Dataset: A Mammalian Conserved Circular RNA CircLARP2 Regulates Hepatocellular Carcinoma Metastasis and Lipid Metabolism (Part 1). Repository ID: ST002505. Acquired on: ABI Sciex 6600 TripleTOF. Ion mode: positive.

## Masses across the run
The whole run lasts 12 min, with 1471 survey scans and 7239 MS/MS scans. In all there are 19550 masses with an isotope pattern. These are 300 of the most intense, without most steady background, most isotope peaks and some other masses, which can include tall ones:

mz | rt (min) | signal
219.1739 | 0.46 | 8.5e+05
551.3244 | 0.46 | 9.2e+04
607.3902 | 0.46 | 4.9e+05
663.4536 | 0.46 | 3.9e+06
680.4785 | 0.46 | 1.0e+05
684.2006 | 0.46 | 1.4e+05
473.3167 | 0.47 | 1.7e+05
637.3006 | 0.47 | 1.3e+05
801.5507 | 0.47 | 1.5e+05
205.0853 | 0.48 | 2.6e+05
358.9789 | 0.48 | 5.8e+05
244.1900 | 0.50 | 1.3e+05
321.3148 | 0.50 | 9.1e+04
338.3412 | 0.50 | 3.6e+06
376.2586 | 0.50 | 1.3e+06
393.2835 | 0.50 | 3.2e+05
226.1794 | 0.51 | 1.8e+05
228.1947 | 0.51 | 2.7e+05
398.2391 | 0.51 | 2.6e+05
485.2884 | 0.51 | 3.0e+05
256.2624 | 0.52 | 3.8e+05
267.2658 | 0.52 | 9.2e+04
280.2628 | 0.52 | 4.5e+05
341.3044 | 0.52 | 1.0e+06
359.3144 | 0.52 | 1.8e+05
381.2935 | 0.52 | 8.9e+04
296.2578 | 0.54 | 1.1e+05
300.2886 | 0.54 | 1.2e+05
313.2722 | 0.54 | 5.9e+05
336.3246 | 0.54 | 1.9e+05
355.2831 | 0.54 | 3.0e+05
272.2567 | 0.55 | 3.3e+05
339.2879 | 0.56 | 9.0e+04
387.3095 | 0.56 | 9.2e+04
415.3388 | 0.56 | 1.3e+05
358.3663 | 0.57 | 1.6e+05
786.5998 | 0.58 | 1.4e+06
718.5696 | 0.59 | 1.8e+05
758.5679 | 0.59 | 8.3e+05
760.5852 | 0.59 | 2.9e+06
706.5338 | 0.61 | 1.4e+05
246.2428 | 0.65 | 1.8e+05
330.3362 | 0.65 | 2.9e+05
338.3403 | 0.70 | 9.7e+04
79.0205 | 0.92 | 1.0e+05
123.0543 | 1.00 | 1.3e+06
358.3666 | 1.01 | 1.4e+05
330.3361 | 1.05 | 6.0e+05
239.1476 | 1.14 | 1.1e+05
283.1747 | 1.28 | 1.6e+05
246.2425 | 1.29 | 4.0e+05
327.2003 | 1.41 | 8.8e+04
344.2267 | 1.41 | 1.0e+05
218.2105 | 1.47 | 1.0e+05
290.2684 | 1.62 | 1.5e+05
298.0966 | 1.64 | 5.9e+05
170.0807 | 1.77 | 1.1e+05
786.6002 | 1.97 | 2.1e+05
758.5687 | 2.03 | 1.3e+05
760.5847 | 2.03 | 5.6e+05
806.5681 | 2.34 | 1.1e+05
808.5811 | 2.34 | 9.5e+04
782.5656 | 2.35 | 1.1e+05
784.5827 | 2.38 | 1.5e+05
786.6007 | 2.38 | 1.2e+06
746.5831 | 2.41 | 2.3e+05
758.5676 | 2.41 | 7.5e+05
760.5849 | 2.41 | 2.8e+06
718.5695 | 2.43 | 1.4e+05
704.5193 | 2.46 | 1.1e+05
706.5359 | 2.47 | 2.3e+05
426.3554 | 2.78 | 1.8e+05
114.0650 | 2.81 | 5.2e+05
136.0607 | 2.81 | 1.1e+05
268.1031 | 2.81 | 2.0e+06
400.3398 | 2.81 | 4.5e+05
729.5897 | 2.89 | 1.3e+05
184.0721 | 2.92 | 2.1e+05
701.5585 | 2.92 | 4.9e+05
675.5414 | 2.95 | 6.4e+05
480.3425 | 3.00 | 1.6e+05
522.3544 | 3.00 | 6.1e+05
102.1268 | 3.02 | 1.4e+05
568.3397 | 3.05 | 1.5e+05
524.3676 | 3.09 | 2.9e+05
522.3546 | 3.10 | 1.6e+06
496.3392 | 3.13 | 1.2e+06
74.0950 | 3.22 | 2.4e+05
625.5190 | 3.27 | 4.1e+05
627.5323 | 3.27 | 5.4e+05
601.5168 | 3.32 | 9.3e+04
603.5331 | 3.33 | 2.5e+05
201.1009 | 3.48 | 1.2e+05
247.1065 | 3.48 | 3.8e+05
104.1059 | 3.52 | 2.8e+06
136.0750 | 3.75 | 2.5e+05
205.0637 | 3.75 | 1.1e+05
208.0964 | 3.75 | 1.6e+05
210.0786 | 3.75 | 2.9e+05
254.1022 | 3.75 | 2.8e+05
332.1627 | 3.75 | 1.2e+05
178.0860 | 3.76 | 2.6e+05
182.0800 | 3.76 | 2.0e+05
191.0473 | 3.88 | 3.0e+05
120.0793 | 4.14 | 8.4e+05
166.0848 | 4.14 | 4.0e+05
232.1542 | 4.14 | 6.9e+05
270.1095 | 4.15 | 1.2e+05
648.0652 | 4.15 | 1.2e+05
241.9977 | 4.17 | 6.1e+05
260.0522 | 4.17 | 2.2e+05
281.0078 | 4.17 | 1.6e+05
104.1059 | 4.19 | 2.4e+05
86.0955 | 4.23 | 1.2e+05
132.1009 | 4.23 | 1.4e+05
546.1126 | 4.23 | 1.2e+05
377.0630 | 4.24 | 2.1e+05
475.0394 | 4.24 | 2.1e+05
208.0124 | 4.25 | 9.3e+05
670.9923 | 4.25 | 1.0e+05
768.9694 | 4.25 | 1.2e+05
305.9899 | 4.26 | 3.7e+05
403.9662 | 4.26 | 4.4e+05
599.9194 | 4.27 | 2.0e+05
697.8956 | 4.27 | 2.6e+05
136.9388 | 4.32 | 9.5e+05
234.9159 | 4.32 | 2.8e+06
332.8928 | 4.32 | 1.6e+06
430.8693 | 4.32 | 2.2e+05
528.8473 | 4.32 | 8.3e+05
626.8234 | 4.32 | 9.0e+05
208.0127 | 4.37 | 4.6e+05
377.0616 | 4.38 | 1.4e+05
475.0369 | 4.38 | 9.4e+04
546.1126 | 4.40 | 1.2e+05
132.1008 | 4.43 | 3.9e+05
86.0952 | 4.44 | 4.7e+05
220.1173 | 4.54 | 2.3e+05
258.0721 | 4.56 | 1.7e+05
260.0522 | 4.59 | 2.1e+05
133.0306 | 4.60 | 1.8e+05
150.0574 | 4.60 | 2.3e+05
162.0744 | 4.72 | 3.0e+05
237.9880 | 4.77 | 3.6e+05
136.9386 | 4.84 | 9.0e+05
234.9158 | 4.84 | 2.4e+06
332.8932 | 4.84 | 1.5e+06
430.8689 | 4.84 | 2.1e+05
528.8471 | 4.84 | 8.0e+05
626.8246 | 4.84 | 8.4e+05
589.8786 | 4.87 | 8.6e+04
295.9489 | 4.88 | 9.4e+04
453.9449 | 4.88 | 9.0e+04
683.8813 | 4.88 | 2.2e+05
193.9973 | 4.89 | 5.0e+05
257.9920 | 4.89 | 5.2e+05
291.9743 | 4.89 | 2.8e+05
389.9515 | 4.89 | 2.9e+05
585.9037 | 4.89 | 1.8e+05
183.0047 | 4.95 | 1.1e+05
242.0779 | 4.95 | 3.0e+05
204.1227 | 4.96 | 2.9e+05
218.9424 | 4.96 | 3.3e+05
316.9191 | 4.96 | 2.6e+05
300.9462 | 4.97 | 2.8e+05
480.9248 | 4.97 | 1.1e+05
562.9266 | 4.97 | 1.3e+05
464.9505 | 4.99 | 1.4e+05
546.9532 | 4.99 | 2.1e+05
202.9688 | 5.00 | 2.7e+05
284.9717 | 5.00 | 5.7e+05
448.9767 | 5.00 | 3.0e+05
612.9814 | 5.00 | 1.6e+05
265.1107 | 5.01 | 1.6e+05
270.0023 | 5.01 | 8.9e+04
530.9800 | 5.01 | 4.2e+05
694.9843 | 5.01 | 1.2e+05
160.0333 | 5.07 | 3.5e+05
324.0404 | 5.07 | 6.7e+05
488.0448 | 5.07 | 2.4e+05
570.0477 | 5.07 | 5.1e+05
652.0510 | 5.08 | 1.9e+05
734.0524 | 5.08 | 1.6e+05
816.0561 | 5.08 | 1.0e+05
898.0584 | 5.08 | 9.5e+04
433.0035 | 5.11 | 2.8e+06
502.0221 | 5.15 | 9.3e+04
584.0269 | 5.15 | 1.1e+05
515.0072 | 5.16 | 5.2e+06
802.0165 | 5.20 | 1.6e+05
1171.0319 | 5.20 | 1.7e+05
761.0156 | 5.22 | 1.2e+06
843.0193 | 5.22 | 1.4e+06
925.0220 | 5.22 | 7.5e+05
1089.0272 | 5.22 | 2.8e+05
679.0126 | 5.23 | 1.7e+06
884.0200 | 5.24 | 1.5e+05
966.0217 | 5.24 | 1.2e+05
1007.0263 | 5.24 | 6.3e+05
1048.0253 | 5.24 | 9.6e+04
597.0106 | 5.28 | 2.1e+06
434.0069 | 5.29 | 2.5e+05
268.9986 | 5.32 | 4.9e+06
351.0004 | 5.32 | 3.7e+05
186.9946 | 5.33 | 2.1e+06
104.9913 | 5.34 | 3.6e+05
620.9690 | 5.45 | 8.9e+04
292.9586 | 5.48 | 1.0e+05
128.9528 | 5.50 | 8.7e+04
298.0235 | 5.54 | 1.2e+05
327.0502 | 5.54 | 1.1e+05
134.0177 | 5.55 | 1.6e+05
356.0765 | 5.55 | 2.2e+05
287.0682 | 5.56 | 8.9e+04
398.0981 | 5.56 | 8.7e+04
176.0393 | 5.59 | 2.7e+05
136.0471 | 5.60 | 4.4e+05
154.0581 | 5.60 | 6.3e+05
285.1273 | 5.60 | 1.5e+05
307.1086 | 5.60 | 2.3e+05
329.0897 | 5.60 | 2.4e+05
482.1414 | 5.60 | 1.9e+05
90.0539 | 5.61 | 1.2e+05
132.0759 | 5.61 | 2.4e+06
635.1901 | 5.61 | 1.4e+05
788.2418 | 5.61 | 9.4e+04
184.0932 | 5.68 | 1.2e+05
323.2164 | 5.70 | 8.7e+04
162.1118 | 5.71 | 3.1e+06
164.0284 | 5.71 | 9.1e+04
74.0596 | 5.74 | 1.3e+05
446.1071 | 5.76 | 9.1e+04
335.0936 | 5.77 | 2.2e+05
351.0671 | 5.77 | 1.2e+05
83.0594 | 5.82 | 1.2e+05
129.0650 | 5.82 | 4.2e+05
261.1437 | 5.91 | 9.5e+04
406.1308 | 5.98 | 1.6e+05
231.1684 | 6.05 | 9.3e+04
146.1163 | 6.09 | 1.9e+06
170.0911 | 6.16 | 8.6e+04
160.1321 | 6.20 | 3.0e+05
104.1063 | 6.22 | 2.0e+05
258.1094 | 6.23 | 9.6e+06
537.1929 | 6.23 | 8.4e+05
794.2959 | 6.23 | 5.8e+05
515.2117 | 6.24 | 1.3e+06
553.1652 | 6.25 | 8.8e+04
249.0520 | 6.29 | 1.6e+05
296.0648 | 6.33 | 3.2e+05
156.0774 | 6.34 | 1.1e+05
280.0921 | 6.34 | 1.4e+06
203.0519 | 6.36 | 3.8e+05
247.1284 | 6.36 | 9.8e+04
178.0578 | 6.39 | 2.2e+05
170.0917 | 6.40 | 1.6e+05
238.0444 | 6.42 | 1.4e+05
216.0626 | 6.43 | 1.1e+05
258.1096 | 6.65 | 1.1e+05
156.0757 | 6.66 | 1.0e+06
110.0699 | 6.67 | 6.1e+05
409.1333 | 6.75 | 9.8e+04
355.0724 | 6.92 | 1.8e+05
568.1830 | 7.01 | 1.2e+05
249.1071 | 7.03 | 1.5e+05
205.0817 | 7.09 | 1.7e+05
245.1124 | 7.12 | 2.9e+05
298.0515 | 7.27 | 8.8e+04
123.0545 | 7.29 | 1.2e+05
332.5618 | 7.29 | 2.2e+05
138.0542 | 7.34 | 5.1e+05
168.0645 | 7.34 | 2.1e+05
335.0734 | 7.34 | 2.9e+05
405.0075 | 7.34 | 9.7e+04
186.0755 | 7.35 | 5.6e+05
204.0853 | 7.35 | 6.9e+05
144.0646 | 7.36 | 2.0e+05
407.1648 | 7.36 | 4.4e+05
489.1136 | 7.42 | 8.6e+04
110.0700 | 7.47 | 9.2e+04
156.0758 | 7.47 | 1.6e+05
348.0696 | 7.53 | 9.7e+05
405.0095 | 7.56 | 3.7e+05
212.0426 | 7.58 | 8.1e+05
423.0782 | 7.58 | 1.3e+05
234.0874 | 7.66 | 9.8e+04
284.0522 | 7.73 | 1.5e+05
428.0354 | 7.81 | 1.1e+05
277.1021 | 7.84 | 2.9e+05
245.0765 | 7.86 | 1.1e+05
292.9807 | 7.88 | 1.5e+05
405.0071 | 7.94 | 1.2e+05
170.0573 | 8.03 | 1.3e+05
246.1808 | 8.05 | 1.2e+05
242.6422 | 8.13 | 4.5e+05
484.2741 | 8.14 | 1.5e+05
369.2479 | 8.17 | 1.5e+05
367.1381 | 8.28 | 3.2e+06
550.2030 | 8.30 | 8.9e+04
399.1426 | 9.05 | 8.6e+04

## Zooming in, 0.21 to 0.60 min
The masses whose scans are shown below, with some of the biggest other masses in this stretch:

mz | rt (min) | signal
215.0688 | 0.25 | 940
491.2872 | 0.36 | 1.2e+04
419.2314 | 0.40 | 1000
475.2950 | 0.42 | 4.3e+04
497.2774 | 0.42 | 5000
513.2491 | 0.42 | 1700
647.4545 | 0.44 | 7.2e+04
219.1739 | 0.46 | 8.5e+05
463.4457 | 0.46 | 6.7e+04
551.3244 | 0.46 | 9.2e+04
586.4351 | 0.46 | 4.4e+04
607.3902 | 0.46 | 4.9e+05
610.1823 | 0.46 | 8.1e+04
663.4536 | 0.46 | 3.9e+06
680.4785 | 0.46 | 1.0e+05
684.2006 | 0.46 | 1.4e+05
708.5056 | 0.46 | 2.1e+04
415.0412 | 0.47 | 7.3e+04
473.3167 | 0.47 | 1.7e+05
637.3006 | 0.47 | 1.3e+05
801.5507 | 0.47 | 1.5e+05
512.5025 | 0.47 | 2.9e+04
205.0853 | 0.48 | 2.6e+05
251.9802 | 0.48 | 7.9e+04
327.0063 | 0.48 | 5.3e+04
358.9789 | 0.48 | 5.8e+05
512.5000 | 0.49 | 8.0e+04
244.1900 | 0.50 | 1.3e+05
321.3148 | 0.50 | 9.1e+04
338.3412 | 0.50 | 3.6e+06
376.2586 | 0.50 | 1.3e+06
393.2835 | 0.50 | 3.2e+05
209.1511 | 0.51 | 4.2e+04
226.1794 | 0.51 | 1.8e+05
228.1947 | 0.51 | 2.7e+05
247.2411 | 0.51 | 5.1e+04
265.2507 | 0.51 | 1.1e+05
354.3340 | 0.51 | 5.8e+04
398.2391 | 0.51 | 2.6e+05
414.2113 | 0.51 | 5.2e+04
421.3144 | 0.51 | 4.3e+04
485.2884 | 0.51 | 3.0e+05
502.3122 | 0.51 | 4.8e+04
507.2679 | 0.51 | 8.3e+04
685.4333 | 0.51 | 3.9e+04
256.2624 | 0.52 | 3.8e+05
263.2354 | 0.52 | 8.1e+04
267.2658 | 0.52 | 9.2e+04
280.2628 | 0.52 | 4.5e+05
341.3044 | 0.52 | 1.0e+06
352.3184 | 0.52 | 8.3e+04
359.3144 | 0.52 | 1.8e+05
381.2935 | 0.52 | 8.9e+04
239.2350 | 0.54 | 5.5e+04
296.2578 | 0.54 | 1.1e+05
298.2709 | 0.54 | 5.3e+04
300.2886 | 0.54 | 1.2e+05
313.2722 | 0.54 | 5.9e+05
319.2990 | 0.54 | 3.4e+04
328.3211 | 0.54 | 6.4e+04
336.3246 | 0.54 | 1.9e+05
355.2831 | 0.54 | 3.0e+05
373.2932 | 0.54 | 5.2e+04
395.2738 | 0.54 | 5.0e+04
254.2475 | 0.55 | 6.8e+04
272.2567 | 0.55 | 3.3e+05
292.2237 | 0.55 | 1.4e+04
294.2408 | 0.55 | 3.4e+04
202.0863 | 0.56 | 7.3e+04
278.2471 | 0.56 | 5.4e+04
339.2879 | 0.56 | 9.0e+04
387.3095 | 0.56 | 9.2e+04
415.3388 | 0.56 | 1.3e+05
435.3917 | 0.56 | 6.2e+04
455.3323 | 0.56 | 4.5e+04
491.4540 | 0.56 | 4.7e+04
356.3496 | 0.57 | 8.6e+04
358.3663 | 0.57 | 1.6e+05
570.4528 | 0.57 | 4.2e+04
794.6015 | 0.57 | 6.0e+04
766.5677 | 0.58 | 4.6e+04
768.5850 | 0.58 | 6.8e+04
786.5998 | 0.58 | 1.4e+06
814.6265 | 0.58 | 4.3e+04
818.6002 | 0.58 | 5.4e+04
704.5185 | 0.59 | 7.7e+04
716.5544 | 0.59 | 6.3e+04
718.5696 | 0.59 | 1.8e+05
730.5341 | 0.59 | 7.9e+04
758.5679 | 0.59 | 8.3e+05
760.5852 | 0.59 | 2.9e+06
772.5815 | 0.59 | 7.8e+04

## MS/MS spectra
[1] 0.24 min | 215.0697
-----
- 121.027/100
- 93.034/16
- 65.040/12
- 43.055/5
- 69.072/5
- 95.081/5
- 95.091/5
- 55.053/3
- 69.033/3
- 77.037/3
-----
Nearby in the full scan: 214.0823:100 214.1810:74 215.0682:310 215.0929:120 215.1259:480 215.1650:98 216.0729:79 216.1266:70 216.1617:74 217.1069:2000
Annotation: Ion formula probably C13H11O3+. This spectrum alone may not be enough to confirm it. (p = 0.84) The spectrum may be mixed.
Peak assignments: m/z 121.027 C7H5O2+ loss of C6H6O | m/z 93.034 C6H5O+
Ranked candidates for C13H10O3 [M+H]+: 0.32 phenyl (E)-3-(furan-2-yl)prop-2-enoate, O=C(C=Cc1ccco1)Oc1ccccc1 | 0.09 Phenyl salicylate, O=C(Oc1ccccc1)c1ccccc1O | 0.59 not listed

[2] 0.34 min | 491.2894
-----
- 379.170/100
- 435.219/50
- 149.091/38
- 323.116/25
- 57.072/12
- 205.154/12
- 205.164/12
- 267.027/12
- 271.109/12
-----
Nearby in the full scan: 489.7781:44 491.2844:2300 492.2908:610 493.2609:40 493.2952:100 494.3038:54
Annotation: The ion is C28H44O5P+. This scan alone may not settle the call.

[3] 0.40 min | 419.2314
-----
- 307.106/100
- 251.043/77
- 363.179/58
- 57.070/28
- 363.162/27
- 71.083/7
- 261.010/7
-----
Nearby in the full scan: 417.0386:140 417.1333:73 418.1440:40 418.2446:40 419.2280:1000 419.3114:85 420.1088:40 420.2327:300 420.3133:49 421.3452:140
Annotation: Ion formula probably C24H36O4P+. May be an in-source fragment. Some main peaks are unassigned, so the spectrum may be mixed.

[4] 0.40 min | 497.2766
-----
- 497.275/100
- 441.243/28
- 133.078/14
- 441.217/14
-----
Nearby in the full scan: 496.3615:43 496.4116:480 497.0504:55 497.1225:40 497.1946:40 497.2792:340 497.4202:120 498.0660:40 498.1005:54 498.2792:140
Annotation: The ion is C28H43NaO4P+. This ion alone may not settle the call. (p = 0.93) The spectrum may be mixed.
Peak assignments: m/z 497.275 precursor | m/z 441.217 C24H35NaO4P+ loss of C4H8

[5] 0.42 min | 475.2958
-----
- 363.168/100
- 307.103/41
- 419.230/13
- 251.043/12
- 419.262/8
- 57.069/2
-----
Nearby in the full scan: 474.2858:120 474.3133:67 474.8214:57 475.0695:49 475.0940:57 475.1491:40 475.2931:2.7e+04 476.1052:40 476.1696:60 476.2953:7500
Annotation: Appears at about the same time as scan 4, and together they fit one molecule, C28H43O4P, as [M+Na]+ there and [M+H]+ here. So this ion is probably C28H44O4P+.

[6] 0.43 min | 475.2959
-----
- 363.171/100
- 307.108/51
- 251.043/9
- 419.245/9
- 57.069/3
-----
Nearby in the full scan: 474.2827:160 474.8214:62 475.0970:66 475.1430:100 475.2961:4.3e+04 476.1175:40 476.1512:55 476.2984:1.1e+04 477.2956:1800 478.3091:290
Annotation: Elutes with scan 4, and together they fit one molecule, C28H43O4P, as [M+Na]+ there and [M+H]+ here. The ion is then C28H44O4P+.
Peak assignments: m/z 363.171 C20H28O4P+ | m/z 307.108 C16H20O4P+
Ranked candidates for C28H43O4P [M+H]+: 0.26 bis(2,4-ditert-butylphenyl) hydrogen phosphate, CC(C)(C)c1ccc(OP(=O)(O)Oc2ccc(C(C)(C)C)cc2C(C)(C)C)c(C(C)(C)C)c1 | 0.16 CC(C)(C)CC(C)(C)c1ccc(OP(=O)(O)Oc2ccc(C(C)(C)CC(C)(C)C)cc2)cc1 | 0.04 bis(4-tert-butylphenyl) 2-ethylhexyl phosphate, CCCCC(CC)COP(=O)(Oc1ccc(C(C)(C)C)cc1)Oc1ccc(C(C)(C)C)cc1 | 0.54 not listed

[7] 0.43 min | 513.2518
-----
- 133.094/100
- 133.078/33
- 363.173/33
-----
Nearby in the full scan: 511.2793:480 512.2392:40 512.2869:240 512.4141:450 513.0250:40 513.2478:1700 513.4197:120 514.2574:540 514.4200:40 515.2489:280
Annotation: Elutes with scan 6, and together they fit one molecule, C28H43O4P, as [M+H]+ there and [M+K]+ here. That would make the ion C28H43KO4P+.

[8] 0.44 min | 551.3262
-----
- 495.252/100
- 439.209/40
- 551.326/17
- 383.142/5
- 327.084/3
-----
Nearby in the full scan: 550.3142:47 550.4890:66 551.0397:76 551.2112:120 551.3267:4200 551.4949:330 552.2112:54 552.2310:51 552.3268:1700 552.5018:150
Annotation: Ion formula probably C34H48O4P+. This scan alone may not settle the call. Some main peaks are unassigned, so the spectrum may be mixed.

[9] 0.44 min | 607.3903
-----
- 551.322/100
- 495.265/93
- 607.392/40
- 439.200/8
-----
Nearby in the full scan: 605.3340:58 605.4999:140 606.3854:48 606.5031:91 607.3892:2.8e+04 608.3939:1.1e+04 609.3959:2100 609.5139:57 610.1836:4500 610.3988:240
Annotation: Ion formula probably C38H56O4P+. This scan alone may not settle the call.

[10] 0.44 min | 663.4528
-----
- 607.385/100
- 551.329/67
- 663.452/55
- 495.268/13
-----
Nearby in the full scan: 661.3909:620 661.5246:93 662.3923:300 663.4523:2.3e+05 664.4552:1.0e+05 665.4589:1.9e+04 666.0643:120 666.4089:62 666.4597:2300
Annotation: [M+H]+ of C42H63O4P, probably Tris(2,4-di-tert-butylphenyl)phosphate, CC(C)(C)c1ccc(OP(=O)(Oc2ccc(C(C)(C)C)cc2C(C)(C)C)Oc2ccc(C(C)(C)C)cc2C(C)(C)C)c(C(C)(C)C)c1.

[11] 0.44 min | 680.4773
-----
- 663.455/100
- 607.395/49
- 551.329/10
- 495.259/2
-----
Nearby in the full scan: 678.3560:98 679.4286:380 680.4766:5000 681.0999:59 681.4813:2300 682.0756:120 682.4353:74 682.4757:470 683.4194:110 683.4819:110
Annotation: Comes out with scan 10, and the two masses fit one molecule, C42H63O4P, as [M+H]+ there and [M+NH4]+ here. [M+NH4]+ of C42H63O4P, probably Tris(2,4-di-tert-butylphenyl)phosphate, CC(C)(C)c1ccc(OP(=O)(Oc2ccc(C(C)(C)C)cc2C(C)(C)C)Oc2ccc(C(C)(C)C)cc2C(C)(C)C)c(C(C)(C)C)c1. (p = 0.73). Likely class: Organic phosphoric acids and derivatives.
Peak assignments: m/z 663.455 C42H64O4P+ loss of NH3 | m/z 607.395 C38H56O4P+ loss of C4H11N | m/z 551.329 C34H48O4P+
Ranked candidates for C42H63O4P [M+NH4]+: 0.73 Tris(2,4-di-tert-butylphenyl)phosphate, CC(C)(C)c1ccc(OP(=O)(Oc2ccc(C(C)(C)C)cc2C(C)(C)C)Oc2ccc(C(C)(C)C)cc2C(C)(C)C)c(C(C)(C)C)c1 | 0.04 tris(3,5-ditert-butylphenyl) phosphate, CC(C)(C)c1cc(OP(=O)(Oc2cc(C(C)(C)C)cc(C(C)(C)C)c2)Oc2cc(C(C)(C)C)cc(C(C)(C)C)c2)cc(C(C)(C)C)c1 | 0.23 not listed

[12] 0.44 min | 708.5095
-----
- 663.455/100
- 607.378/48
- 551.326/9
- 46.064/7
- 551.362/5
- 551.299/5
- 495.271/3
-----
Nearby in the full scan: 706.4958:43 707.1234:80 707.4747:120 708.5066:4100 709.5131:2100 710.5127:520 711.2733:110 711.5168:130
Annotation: Mass differences fit C2H7N to 663.455. By mass alone: 46.064 C2H8N+.

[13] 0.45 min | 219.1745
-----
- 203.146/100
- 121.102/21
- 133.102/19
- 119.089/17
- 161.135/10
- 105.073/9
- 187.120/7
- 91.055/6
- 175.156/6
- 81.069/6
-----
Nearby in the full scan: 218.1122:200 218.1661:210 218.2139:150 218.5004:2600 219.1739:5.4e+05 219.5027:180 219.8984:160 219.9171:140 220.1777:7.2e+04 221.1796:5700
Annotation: By mass alone: 133.102 C10H13+, 121.102 C9H13+, 91.055 C7H7+.

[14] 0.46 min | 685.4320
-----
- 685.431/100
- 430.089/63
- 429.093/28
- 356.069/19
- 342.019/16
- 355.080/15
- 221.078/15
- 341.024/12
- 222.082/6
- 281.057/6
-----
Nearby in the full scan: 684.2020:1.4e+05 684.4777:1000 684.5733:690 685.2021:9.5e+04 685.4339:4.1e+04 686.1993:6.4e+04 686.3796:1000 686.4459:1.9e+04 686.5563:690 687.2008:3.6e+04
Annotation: Likely siloxane background ion. (p = 0.95) The spectrum may be mixed.

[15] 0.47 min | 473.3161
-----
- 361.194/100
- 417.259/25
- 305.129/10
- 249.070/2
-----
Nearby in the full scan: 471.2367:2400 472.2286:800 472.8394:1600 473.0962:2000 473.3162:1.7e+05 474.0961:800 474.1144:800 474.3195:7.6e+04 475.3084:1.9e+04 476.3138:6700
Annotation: Ion formula probably C29H46O3P+. (p = 0.72). Likely class: Benzene and substituted derivatives.
Peak assignments: m/z 361.194 C21H30O3P+ | m/z 305.129 C17H22O3P+

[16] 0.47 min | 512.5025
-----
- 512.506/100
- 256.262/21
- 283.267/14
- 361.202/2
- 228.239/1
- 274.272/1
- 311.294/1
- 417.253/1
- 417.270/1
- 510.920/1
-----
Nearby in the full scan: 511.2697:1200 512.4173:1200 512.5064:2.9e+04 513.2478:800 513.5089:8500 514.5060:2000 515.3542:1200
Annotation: The ion is C32H66NO3+. This scan alone may not settle the call. (p = 0.97).
Peak assignments: m/z 512.506 precursor | m/z 311.294 C20H39O2+ | m/z 274.272 C16H36NO2+ | m/z 256.262 C16H34NO+
Ranked candidates for C32H65NO3 [M+H]+: 0.10 2-[dodecyl(2-hydroxyethyl)amino]ethyl hexadecanoate, CCCCCCCCCCCCCCCC(=O)OCCN(CCO)CCCCCCCCCCCC | 0.90 not listed

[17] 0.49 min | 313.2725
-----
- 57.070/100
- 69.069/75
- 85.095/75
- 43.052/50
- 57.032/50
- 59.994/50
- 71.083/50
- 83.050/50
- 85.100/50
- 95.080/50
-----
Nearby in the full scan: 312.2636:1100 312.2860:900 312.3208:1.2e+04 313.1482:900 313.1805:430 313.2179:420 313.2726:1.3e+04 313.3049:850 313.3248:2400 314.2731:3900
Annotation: Ion formula probably C19H37O3+. Some main peaks are unassigned, so the spectrum may be mixed.

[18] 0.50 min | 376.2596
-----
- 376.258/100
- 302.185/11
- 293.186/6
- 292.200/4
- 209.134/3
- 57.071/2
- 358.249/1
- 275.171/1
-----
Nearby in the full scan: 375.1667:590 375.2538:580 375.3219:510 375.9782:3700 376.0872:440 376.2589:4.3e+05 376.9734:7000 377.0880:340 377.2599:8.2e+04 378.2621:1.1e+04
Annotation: The ion is C21H34N3O3+. (p = 0.93).
Peak assignments: m/z 376.258 precursor | m/z 358.249 C21H32N3O2+ loss of H2O | m/z 302.185 C17H24N3O2+ loss of C4H10O | m/z 293.186 C16H25N2O3+ loss of C5H9N | m/z 292.200 C16H26N3O2+ loss of C5H8O | m/z 57.071 C4H9+

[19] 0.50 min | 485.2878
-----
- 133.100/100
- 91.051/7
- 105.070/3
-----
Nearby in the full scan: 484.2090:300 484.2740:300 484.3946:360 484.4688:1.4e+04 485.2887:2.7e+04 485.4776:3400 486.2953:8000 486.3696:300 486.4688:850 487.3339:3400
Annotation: [M+H]+ of C29H40O6; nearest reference CCCc1ccc(C2OC(C(O)CO)C3OC(c4ccc(CCC)cc4)OC(CCC)C3O2)cc1, or a close isomer.
Peak assignments: m/z 133.100 C10H13+ | m/z 105.070 C8H9+

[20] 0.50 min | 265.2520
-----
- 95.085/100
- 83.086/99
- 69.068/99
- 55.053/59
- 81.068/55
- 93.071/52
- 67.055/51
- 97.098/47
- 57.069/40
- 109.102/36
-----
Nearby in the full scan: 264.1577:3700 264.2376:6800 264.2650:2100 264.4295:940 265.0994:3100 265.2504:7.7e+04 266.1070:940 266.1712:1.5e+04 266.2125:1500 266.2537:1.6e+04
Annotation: Ion C18H33O+, likely [M+H-H2O]+ of C18H34O2; structure open. (p = 0.90). Likely class: Fatty Acyls.
Peak assignments: m/z 109.102 C8H13+ | m/z 95.085 C7H11+ | m/z 93.071 C7H9+ | m/z 83.086 C6H11+ | m/z 67.055 C5H7+ | m/z 57.069 C4H9+

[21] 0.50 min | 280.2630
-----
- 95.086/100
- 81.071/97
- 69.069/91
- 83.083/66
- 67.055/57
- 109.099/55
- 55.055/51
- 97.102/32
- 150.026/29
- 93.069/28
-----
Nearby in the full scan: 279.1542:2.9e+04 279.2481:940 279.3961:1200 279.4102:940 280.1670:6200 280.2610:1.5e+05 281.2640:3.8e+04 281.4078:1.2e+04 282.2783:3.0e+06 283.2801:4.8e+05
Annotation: Tentatively the lipid FA 18:2 amide (C18H33NO, [M+H]+). (p = 0.66).
Peak assignments: m/z 97.102 C7H13+ | m/z 95.086 C7H11+ | m/z 93.069 C7H9+ | m/z 81.071 C6H9+ | m/z 69.069 C5H9+ | m/z 67.055 C5H7+ | m/z 55.055 C4H7+

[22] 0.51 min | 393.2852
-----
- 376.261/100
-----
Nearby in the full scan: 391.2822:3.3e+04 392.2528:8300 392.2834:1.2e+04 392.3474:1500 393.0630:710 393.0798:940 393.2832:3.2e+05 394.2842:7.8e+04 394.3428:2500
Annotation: Appears at about the same time as scan 18, and together they fit one molecule, C21H33N3O3, as [M+H]+ there and [M+NH4]+ here. Tentatively CC(C)(C)C(=O)Nc1cc(NC(=O)C(C)(C)C)cc(NC(=O)C(C)(C)C)c1 (C21H33N3O3, [M+NH4]+). (p = 0.60).
Peak assignments: m/z 376.261 C21H34N3O3+ loss of NH3
Ranked candidates for C21H33N3O3 [M+NH4]+: 0.60 CC(C)(C)C(=O)Nc1cc(NC(=O)C(C)(C)C)cc(NC(=O)C(C)(C)C)c1 | 0.40 not listed

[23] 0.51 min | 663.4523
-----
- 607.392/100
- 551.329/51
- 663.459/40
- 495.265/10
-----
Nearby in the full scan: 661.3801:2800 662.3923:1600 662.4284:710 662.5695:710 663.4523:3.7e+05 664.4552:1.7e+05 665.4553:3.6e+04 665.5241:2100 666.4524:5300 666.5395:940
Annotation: [M+H]+ of C42H63O4P, probably Tris(2,4-di-tert-butylphenyl)phosphate, CC(C)(C)c1ccc(OP(=O)(Oc2ccc(C(C)(C)C)cc2C(C)(C)C)Oc2ccc(C(C)(C)C)cc2C(C)(C)C)c(C(C)(C)C)c1. (p = 0.78). Likely class: Organic phosphoric acids and derivatives.
Peak assignments: m/z 663.459 precursor | m/z 607.392 C38H56O4P+ loss of C4H8 | m/z 551.329 C34H48O4P+ | m/z 495.265 C30H40O4P+
Ranked candidates for C42H63O4P [M+H]+: 0.78 Tris(2,4-di-tert-butylphenyl)phosphate, CC(C)(C)c1ccc(OP(=O)(Oc2ccc(C(C)(C)C)cc2C(C)(C)C)Oc2ccc(C(C)(C)C)cc2C(C)(C)C)c(C(C)(C)C)c1 | 0.22 not listed

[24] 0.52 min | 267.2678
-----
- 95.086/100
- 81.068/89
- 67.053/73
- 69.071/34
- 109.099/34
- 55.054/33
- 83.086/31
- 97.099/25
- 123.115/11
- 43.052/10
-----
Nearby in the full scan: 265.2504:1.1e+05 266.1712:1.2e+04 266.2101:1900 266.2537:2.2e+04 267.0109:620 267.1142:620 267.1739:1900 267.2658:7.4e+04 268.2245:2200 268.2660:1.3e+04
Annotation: Tentatively the lipid FOH 18:2 (C18H34O, [M+H]+). (p = 0.52).
Peak assignments: m/z 123.115 C9H15+ | m/z 95.086 C7H11+ | m/z 83.086 C6H11+ | m/z 69.071 C5H9+ | m/z 67.053 C5H7+ | m/z 55.054 C4H7+

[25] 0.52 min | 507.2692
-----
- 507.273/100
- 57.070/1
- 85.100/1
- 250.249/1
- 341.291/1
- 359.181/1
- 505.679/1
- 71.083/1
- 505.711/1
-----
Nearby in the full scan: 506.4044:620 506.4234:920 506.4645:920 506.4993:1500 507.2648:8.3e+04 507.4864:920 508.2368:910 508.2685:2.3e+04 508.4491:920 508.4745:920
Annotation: Elutes with scan 19, and together they fit one molecule, C29H40O6, as [M+H]+ there and [M+Na]+ here. The ion is then C29H40NaO6+.

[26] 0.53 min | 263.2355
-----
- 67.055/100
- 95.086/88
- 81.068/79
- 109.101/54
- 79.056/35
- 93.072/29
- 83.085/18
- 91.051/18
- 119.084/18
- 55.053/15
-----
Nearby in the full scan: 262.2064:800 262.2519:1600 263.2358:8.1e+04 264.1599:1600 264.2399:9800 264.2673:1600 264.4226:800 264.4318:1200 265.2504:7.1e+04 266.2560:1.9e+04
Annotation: Comes out with scan 21, and the two masses fit one molecule, C18H33NO, as [M+H]+ there and [M+H-NH3]+ here. That would make the ion C18H31O+.
Peak assignments: m/z 119.084 C9H11+ | m/z 109.101 C8H13+ | m/z 95.086 C7H11+ | m/z 83.085 C6H11+ | m/z 67.055 C5H7+

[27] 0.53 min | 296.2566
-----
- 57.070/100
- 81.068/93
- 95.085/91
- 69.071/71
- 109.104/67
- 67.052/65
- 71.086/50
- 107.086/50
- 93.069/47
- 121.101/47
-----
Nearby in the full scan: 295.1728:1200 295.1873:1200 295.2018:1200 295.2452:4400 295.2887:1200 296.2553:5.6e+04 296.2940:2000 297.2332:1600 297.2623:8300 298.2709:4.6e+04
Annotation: The ion is C18H34NO2+. (p = 1.00).
Peak assignments: m/z 121.101 C9H13+ | m/z 107.086 C8H11+ | m/z 95.085 C7H11+ | m/z 93.069 C7H9+ | m/z 71.086 C5H11+ | m/z 69.071 C5H9+ | m/z 57.070 C4H9+

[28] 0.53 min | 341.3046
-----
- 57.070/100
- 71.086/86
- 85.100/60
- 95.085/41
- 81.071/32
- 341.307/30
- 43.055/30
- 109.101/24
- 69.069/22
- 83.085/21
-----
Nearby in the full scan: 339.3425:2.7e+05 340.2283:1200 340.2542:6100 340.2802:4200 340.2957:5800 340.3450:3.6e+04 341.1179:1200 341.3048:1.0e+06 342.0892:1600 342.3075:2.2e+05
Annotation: The ion is C21H41O3+. (p = 1.00).
Peak assignments: m/z 341.307 precursor | m/z 109.101 C8H13+ | m/z 95.085 C7H11+ | m/z 85.100 C6H13+ | m/z 83.085 C6H11+ | m/z 81.071 C6H9+ | m/z 71.086 C5H11+ | m/z 69.069 C5H9+ | m/z 57.070 C4H9+ | m/z 43.055 C3H7+

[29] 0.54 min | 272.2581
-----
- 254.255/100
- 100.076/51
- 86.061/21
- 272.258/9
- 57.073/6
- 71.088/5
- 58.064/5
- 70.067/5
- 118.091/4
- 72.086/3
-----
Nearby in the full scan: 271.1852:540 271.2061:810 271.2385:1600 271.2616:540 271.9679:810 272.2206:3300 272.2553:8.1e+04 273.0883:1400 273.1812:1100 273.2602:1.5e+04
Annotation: The ion is C16H34NO2+. This scan alone may not settle the call. Some main peaks are unassigned, so the spectrum may be mixed.

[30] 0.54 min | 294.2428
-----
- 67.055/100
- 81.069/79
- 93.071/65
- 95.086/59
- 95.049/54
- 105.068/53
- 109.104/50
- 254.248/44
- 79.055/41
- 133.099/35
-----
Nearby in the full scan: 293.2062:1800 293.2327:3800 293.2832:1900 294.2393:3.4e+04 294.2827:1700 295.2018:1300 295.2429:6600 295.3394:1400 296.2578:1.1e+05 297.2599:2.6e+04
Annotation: The ion is C18H32NO2+. (p = 0.99).
Peak assignments: m/z 105.068 C8H9+ | m/z 95.086 C7H11+ | m/z 95.049 C6H7O+ | m/z 93.071 C7H9+ | m/z 81.069 C6H9+ | m/z 79.055 C6H7+ | m/z 67.055 C5H7+

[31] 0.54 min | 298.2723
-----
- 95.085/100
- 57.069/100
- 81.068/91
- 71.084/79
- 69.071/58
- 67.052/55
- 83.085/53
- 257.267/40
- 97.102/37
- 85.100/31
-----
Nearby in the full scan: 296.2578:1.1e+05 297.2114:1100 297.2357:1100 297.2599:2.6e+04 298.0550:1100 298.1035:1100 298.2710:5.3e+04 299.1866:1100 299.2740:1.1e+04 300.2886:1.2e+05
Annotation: The ion is C18H36NO2+. (p = 1.00).
Peak assignments: m/z 97.102 C7H13+ | m/z 95.085 C7H11+ | m/z 85.100 C6H13+ | m/z 83.085 C6H11+ | m/z 71.084 C5H11+ | m/z 69.071 C5H9+ | m/z 57.069 C4H9+

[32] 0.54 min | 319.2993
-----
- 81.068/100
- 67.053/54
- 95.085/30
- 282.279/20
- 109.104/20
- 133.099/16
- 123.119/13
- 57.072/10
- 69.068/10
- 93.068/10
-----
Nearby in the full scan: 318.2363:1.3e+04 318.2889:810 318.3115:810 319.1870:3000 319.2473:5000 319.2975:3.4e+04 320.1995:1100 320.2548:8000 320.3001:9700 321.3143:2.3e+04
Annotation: The ion is C22H39O+. This ion alone may not settle the call. Some main peaks are unassigned, so the spectrum may be mixed.

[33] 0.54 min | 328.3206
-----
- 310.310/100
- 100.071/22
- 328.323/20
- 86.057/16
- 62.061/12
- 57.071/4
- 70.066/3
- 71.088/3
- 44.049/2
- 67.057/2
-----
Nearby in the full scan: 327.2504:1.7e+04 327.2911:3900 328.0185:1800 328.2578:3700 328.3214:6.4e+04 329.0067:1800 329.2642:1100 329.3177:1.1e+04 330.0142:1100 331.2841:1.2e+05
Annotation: Ion formula probably C20H42NO2+. This ion alone may not settle the call. (p = 0.52).
Peak assignments: m/z 328.323 precursor | m/z 310.310 C20H40NO+ loss of H2O | m/z 62.061 C2H8NO+

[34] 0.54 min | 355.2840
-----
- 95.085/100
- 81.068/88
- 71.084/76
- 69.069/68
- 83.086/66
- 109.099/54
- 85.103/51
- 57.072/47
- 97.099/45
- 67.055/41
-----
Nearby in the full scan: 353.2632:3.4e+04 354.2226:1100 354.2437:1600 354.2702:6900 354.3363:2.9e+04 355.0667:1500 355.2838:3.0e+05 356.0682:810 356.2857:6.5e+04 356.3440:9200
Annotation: The ion is C21H39O4+. This ion alone may not settle the call. Some main peaks are unassigned, so the spectrum may be mixed.

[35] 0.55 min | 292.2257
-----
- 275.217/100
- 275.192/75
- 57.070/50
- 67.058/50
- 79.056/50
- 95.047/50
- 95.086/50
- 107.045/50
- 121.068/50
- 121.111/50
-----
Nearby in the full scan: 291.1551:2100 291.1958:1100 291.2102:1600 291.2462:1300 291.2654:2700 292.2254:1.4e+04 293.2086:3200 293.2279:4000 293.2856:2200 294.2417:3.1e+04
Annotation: By mass alone: 95.086 C7H11+, 57.070 C4H9+.

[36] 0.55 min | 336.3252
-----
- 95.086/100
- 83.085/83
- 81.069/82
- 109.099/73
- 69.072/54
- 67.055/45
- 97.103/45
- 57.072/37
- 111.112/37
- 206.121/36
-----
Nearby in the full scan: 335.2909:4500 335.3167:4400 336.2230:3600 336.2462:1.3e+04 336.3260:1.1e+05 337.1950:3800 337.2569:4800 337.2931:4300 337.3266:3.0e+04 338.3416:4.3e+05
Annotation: Tentatively the lipid FA 22:2 amide (C22H41NO, [M+H]+). This scan alone may not settle the call. (p = 0.57).
Peak assignments: m/z 95.086 C7H11+ | m/z 83.085 C6H11+ | m/z 81.069 C6H9+ | m/z 67.055 C5H7+

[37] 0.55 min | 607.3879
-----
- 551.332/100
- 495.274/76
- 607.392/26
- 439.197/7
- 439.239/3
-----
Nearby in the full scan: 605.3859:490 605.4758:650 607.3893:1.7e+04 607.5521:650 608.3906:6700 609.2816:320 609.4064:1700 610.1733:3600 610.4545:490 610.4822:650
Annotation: Comes out with scan 23, whose fragments include this mass, so it may be a piece broken off in the ion source. Without that clue: Ion C38H56O4P+, likely [M+H]+ of C38H55O4P; structure open. This scan alone may not settle the call. (p = 0.81).
Peak assignments: m/z 607.392 precursor | m/z 551.332 C34H48O4P+ loss of C4H8
Ranked candidates for C38H55O4P [M+H]+: 0.12 CC(C)(C)c1ccc(OP(=O)(Oc2ccc(C(C)(C)C)cc2C(C)(C)C)Oc2ccc(C(C)(C)C)cc2C(C)(C)C)cc1 (in silico) | 0.88 not listed

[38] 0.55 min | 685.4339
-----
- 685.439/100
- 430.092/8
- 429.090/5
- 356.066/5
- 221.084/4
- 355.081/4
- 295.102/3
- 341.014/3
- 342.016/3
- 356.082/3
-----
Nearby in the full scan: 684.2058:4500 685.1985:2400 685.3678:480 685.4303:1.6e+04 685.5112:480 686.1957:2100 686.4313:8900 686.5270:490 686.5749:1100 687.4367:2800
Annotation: The ion is C42H63NaO4P+. This ion alone may not settle the call.

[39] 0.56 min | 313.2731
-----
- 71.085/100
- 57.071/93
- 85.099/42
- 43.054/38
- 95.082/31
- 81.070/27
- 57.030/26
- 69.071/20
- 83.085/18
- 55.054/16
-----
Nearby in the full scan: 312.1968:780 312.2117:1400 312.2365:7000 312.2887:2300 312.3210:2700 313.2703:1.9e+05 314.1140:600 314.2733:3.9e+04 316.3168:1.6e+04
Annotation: Probably MG 16:0, C19H38O4, as [M+H-H2O]+. (p = 0.82).
Peak assignments: m/z 83.085 C6H11+ | m/z 81.070 C6H9+ | m/z 71.085 C5H11+ | m/z 69.071 C5H9+ | m/z 57.071 C4H9+ | m/z 55.054 C4H7+ | m/z 43.054 C3H7+

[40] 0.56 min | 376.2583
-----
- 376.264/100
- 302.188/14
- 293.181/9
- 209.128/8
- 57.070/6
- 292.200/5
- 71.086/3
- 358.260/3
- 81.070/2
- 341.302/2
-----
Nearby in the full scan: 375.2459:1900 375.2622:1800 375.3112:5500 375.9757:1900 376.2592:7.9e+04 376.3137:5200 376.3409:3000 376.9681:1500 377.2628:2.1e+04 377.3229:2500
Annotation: Comes out with scan 22, and the two masses fit one molecule, C21H33N3O3, as [M+NH4]+ there and [M+H]+ here. Without that clue: By mass alone: 81.070 C6H9+, 71.086 C5H11+, 57.070 C4H9+.

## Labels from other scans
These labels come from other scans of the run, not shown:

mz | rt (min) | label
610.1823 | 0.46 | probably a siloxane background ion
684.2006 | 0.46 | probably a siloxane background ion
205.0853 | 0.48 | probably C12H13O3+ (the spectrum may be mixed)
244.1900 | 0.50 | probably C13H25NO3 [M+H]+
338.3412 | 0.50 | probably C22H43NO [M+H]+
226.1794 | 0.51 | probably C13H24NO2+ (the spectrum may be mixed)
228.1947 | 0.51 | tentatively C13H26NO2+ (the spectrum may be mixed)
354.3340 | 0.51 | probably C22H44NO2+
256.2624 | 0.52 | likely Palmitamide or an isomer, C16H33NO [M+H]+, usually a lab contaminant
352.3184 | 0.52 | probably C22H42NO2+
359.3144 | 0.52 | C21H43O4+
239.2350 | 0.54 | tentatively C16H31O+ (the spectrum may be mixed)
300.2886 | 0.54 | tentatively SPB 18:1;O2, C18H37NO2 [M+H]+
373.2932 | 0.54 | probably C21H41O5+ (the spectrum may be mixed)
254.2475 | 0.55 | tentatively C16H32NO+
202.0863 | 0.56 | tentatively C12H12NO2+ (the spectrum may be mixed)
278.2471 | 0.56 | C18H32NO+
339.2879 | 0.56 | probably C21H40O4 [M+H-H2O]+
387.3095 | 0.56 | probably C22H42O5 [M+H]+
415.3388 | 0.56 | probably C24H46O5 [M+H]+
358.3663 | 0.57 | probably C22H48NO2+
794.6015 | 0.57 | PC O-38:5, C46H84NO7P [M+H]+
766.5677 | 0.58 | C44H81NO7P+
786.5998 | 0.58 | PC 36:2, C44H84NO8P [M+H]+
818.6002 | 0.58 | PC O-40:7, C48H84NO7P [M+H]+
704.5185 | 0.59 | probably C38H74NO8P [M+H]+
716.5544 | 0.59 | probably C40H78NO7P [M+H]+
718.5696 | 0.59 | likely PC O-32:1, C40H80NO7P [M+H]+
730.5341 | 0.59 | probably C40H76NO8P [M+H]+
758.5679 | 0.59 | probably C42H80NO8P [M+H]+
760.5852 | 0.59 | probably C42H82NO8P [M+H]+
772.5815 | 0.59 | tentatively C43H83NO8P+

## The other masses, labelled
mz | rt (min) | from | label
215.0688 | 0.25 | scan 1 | tentatively C13H11O3+ (the spectrum may be mixed)
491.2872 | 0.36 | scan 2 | probably C28H44O5P+
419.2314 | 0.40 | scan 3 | tentatively C24H36O4P+ (the spectrum may be mixed)
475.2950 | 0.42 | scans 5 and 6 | probably C28H43O4P [M+H]+
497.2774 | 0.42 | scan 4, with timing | probably [M+Na]+ of the molecule that gives 475.2950 (C28H43O4P)
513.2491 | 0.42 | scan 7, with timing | probably [M+K]+ of the molecule that gives 475.2950 (C28H43O4P)
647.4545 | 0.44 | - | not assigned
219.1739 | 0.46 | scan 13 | not assigned
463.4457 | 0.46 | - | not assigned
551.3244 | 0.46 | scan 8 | tentatively C34H48O4P+ (the spectrum may be mixed)
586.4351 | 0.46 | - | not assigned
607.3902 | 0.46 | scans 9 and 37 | probably C38H55O4P [M+H]+
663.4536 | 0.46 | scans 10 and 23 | likely Tris(2,4-di-tert-butylphenyl)phosphate, C42H63O4P [M+H]+, usually a lab contaminant
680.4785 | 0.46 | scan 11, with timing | probably [M+NH4]+ of the molecule that gives 663.4536 (likely Tris(2,4-di-tert-butylphenyl)phosphate), usually a lab contaminant
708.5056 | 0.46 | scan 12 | not assigned
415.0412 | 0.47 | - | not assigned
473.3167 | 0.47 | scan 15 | tentatively C29H46O3P+
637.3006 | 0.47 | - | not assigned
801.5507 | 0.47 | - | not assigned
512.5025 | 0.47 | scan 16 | probably C32H66NO3+
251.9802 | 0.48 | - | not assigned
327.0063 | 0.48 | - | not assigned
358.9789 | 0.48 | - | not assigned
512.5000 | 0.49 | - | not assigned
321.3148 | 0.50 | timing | probably [M+H-NH3]+ of the molecule that gives 338.3412 (C22H43NO)
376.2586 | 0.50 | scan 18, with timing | probably [M+H]+ of the molecule that gives 393.2835 (C21H33N3O3), usually a lab contaminant
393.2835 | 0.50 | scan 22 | tentatively CC(C)(C)C(=O)Nc1cc(NC(=O)C(C)(C)C)cc(NC(=O)C(C)(C)C)c1, C21H33N3O3 [M+NH4]+, usually a lab contaminant
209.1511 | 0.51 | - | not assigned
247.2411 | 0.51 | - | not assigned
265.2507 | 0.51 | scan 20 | probably C18H34O2 [M+H-H2O]+
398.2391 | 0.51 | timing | probably [M+Na]+ of the molecule that gives 393.2835 (C21H33N3O3), usually a lab contaminant
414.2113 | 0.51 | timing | probably [M+K]+ of the molecule that gives 393.2835 (C21H33N3O3), usually a lab contaminant
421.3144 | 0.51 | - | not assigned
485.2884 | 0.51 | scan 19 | tentatively CCCc1ccc(C2OC(C(O)CO)C3OC(c4ccc(CCC)cc4)OC(CCC)C3O2)cc1 or an isomer, C29H40O6 [M+H]+
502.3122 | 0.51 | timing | probably [M+NH4]+ of the molecule that gives 485.2884 (C29H40O6)
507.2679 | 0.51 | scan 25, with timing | probably [M+Na]+ of the molecule that gives 485.2884 (C29H40O6)
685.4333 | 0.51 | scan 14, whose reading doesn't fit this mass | not assigned
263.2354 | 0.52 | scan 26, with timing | probably [M+H-NH3]+ of the molecule that gives 280.2628 (tentatively FA 18:2 amide)
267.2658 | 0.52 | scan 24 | tentatively FOH 18:2, C18H34O [M+H]+
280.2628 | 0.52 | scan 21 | tentatively FA 18:2 amide, C18H33NO [M+H]+
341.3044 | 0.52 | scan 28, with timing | probably [M+H-H2O]+ of the molecule that gives 359.3144 (C21H42O4)
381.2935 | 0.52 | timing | probably [M+Na]+ of the molecule that gives 359.3144 (C21H42O4)
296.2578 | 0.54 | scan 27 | C18H34NO2+
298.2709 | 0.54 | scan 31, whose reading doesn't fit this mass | not assigned
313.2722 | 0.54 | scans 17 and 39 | likely MG 16:0, C19H38O4 [M+H-H2O]+
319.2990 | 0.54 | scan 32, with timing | probably [M+H-NH3]+ of the molecule that gives 336.3246 (tentatively FA 22:2 amide), usually a lab contaminant
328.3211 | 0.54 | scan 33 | tentatively C20H42NO2+
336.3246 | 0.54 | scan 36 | tentatively FA 22:2 amide, C22H41NO [M+H]+, usually a lab contaminant
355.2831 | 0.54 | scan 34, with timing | probably [M+H-H2O]+ of the molecule that gives 373.2932 (C21H40O5)
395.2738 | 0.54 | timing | probably [M+Na]+ of the molecule that gives 373.2932 (C21H40O5)
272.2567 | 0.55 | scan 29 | probably C16H34NO2+ (the spectrum may be mixed)
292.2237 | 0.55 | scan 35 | not assigned
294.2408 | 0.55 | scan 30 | C18H32NO2+
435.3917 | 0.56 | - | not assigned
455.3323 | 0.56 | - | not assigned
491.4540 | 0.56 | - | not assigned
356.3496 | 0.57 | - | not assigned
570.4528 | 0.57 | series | likely a PEG-type polymer or detergent, one of a series 44.026 Da apart in neutral mass
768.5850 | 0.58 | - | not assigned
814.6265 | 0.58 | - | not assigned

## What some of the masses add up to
- At 0.42 min, 3 masses probably come from one molecule, C28H43O4P: 475.2950 [M+H]+, 497.2774 [M+Na]+ and 513.2491 [M+K]+.
- At 0.46 min, 2 masses probably come from one molecule, likely Tris(2,4-di-tert-butylphenyl)phosphate (C42H63O4P), usually a lab contaminant: 663.4536 [M+H]+ and 680.4785 [M+NH4]+.
- At 0.50 min, 4 masses probably come from one molecule, tentatively CC(C)(C)C(=O)Nc1cc(NC(=O)C(C)(C)C)cc(NC(=O)C(C)(C)C)c1 (C21H33N3O3), usually a lab contaminant: 393.2835 [M+NH4]+, 376.2586 [M+H]+, 398.2391 [M+Na]+ and 414.2113 [M+K]+.
- At 0.50 min, 2 masses probably come from one molecule, C22H43NO: 338.3412 [M+H]+ and 321.3148 [M+H-NH3]+.
- At 0.51 min, 3 masses probably come from one molecule, tentatively CCCc1ccc(C2OC(C(O)CO)C3OC(c4ccc(CCC)cc4)OC(CCC)C3O2)cc1 or an isomer (C29H40O6): 485.2884 [M+H]+, 507.2679 [M+Na]+ and 502.3122 [M+NH4]+.
- At 0.52 min, 2 masses probably come from one molecule, tentatively FA 18:2 amide (C18H33NO): 280.2628 [M+H]+ and 263.2354 [M+H-NH3]+.
- At 0.52 min, 3 masses probably come from one molecule, C21H42O4: 359.3144 [M+H]+, 381.2935 [M+Na]+ and 341.3044 [M+H-H2O]+.
- At 0.54 min, 2 masses probably come from one molecule, tentatively FA 22:2 amide (C22H41NO), usually a lab contaminant: 336.3246 [M+H]+ and 319.2990 [M+H-NH3]+.
- At 0.54 min, 3 masses probably come from one molecule, C21H40O5: 373.2932 [M+H]+, 395.2738 [M+Na]+ and 355.2831 [M+H-H2O]+.